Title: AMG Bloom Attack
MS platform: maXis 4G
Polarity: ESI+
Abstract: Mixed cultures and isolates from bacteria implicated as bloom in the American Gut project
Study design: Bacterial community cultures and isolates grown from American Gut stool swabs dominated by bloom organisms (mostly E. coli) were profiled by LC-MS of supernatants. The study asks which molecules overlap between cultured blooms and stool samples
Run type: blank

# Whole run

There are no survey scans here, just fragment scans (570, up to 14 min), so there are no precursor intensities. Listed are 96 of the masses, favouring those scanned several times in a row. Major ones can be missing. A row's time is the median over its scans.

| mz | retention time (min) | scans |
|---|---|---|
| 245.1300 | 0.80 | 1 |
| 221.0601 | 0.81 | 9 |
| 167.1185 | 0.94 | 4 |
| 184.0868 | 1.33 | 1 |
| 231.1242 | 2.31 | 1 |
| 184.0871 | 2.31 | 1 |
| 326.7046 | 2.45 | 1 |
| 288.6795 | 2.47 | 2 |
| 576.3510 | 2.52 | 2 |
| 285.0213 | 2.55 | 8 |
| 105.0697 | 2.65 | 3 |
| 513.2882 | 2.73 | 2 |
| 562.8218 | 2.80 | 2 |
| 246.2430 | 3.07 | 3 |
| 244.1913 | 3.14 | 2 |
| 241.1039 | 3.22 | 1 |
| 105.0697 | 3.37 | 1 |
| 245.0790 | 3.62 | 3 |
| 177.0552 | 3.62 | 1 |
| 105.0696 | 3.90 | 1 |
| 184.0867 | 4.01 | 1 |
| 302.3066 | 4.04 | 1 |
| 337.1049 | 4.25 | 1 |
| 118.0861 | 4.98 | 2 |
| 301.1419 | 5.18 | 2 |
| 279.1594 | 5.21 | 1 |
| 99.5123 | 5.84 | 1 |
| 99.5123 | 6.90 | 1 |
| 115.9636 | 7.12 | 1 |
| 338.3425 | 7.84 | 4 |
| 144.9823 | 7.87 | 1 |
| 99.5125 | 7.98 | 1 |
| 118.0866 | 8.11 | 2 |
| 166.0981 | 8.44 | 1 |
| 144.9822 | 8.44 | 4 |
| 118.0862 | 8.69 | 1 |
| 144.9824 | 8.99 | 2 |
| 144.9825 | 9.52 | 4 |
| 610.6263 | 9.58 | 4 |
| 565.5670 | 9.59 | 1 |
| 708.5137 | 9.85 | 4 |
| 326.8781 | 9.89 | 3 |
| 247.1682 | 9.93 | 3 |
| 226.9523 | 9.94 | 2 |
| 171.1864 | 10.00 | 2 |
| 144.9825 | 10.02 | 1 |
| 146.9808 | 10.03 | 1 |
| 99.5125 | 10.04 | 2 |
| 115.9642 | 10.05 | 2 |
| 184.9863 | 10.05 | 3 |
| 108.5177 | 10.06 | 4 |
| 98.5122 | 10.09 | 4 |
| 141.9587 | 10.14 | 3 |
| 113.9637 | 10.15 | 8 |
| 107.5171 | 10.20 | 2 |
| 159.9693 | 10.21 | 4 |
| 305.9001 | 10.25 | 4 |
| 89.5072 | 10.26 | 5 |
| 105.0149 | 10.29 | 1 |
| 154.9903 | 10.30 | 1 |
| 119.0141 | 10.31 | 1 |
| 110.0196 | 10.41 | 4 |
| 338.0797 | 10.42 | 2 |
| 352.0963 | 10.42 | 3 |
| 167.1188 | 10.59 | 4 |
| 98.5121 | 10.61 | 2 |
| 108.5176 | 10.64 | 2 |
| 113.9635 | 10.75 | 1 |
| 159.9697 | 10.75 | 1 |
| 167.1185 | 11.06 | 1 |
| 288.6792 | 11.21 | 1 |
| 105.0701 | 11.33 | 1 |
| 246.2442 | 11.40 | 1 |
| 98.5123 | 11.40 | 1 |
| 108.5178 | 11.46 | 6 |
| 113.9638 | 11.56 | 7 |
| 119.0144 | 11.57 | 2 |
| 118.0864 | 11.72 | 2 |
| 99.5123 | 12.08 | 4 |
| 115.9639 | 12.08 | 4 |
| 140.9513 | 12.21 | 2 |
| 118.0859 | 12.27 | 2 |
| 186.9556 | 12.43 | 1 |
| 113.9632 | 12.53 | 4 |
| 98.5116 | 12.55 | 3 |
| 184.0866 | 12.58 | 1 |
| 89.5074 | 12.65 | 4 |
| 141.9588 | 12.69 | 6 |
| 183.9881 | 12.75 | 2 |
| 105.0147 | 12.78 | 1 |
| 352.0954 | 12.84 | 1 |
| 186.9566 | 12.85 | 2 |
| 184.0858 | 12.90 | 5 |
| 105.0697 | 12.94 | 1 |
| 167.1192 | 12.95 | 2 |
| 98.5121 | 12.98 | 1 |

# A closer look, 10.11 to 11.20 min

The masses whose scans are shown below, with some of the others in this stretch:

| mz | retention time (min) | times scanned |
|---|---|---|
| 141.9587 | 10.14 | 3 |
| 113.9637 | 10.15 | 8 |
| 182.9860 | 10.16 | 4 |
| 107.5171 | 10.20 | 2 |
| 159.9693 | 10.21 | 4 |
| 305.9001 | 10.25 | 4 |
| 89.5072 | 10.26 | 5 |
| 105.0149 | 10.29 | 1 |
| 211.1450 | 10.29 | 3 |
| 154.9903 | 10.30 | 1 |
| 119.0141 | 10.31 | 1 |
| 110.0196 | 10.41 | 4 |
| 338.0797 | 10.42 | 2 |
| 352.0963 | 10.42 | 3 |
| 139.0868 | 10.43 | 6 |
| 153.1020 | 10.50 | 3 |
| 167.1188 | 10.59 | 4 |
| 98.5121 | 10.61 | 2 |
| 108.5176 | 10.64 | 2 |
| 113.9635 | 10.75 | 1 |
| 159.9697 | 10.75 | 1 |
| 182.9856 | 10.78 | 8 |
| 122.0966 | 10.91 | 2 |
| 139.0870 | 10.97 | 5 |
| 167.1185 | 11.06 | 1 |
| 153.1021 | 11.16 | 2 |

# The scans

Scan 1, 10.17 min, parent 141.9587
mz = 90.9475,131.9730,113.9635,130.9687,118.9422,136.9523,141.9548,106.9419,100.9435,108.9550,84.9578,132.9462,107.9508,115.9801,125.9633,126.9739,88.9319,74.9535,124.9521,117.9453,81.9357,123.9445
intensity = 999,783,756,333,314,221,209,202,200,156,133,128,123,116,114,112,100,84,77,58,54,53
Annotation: Reads as inorganic or metal-containing ion.

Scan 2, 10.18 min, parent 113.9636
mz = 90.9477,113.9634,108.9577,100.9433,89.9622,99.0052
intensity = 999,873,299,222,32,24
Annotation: Reads as inorganic or metal-containing ion.

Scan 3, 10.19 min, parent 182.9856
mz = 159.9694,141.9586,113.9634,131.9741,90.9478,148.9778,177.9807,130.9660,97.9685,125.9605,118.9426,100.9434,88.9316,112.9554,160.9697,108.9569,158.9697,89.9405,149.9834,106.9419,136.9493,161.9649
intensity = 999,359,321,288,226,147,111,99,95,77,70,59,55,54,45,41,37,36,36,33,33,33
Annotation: Reads as inorganic or metal-containing ion.

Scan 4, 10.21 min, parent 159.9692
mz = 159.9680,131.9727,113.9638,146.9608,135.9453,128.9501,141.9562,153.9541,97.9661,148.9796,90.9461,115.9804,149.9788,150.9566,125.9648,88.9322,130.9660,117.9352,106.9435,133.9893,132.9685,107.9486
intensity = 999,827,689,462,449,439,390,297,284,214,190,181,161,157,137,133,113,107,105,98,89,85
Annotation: Reads as inorganic or metal-containing ion.

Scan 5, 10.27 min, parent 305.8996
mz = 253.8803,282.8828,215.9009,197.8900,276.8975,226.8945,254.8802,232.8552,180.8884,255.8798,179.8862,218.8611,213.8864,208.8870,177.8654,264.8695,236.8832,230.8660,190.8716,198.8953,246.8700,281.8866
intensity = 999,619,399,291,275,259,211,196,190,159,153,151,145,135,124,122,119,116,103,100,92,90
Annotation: Reads as inorganic or metal-containing ion. This scan alone may not settle the call.

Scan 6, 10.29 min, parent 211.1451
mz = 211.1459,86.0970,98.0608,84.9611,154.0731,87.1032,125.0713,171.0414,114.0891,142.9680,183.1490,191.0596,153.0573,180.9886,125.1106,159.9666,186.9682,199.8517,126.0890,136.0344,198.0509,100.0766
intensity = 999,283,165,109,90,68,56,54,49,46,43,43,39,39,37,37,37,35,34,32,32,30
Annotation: Best ion formula, uncertain: C11H19N2O2+.

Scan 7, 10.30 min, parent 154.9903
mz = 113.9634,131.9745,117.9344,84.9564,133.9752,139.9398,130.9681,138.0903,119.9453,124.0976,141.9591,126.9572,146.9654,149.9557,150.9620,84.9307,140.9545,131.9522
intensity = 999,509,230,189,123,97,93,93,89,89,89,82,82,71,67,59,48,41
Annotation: Reads as inorganic or metal-containing ion. This scan alone may not settle the call.

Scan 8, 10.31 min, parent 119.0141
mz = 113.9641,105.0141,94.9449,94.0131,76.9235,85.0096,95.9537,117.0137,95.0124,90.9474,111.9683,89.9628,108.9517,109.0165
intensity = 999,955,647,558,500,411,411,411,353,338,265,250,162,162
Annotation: Reads as inorganic or metal-containing ion. This scan alone may not settle the call.

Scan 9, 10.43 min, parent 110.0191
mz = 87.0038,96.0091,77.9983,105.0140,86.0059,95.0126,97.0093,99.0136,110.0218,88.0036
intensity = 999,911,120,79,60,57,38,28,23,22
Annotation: Reads as inorganic or metal-containing ion.

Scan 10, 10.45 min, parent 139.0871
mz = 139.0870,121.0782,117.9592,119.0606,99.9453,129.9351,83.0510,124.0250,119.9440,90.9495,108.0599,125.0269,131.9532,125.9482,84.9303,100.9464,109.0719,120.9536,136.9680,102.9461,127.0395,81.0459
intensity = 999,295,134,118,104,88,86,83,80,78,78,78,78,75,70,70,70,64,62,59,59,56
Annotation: The ion is C7H11N2O+. This scan alone may not settle the call.

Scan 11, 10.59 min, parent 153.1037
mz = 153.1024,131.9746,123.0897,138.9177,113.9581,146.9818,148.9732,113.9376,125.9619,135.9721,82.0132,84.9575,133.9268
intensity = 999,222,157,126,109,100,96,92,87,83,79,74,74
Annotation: Best ion formula, uncertain: C8H13N2O+. This scan alone may not settle the call.

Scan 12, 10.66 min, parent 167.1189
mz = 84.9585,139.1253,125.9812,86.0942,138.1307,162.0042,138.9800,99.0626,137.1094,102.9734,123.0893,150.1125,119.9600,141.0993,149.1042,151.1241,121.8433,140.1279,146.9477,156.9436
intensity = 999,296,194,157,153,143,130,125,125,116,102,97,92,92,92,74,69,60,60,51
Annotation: Best ion formula, uncertain: C9H15N2O+. This scan alone may not settle the call. Much of the strong signal is not assigned to this ion.

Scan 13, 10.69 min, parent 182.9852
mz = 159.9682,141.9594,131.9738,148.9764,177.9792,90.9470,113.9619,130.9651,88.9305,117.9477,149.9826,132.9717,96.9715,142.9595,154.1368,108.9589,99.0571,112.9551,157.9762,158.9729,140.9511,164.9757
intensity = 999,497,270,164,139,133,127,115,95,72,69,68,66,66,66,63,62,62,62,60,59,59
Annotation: Reads as inorganic or metal-containing ion. This scan alone may not settle the call.

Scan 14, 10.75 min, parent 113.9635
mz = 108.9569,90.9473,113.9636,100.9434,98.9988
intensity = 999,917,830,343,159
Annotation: Probably not a sample metabolite as such: iron adduct ion, FeC2H4NO+.

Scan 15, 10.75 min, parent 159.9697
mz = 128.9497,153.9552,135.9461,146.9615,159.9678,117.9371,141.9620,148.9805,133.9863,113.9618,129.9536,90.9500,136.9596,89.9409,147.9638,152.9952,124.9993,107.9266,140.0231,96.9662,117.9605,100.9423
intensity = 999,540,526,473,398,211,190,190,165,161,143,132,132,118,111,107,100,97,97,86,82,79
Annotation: Reads as inorganic or metal-containing ion.

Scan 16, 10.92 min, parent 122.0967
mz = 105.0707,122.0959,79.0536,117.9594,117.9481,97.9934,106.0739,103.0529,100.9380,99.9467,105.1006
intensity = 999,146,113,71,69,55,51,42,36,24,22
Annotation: The ion is C8H12N+. Class: Benzene and substituted derivatives. This scan alone may not settle the call.

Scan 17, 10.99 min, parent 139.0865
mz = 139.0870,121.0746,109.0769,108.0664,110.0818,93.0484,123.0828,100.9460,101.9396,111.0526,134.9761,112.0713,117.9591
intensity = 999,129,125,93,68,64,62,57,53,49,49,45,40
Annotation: Best ion formula, uncertain: C7H11N2O+.

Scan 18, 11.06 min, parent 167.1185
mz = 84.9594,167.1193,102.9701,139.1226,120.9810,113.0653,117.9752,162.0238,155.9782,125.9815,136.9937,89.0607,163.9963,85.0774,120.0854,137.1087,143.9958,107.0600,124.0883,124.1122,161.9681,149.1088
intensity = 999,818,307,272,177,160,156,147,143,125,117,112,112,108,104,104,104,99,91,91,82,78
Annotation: Best ion formula, uncertain: C9H15N2O+. This scan alone may not settle the call. Much of the strong signal is not assigned to this ion.

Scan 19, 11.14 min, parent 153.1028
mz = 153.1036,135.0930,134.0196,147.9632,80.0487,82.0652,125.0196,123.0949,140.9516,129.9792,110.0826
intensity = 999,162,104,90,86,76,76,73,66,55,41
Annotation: Best ion formula, uncertain: C8H13N2O+.

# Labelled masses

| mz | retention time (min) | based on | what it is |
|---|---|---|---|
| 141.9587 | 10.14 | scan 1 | probably an inorganic or metal-containing ion |
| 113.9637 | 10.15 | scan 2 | probably an inorganic or metal-containing ion |
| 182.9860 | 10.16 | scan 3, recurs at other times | probably an inorganic or metal-containing ion (perhaps background, or a peak's tail) |
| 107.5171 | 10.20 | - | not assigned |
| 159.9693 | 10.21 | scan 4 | probably an inorganic or metal-containing ion |
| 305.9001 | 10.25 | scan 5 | probably an inorganic or metal-containing ion |
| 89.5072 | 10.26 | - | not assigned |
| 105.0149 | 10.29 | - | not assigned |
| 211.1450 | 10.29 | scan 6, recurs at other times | tentatively C11H19N2O2+ (perhaps background, or a peak's tail) |
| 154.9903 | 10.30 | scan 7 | probably an inorganic or metal-containing ion |
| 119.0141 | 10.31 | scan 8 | probably an inorganic or metal-containing ion |
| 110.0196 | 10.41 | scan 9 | probably an inorganic or metal-containing ion |
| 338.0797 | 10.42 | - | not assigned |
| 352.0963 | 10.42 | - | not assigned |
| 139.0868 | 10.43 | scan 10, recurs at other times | probably C7H11N2O+ (perhaps background, or a peak's tail) |
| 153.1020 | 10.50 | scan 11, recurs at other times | tentatively C8H13N2O+ (perhaps background, or a peak's tail) |
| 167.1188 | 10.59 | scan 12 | tentatively C9H15N2O+ (the spectrum may be mixed) |
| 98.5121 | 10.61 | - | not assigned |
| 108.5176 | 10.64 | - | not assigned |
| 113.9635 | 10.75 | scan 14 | probably an iron adduct ion |
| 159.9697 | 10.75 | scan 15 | probably an inorganic or metal-containing ion |
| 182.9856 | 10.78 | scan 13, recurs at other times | probably an inorganic or metal-containing ion (perhaps background, or a peak's tail) |
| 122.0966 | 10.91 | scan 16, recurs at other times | probably C8H12N+ (perhaps background, or a peak's tail) |
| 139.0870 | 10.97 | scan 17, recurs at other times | tentatively C7H11N2O+ (perhaps background, or a peak's tail) |
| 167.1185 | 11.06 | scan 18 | tentatively C9H15N2O+ (the spectrum may be mixed) |
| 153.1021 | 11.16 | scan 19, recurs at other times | tentatively C8H13N2O+ (perhaps background, or a peak's tail) |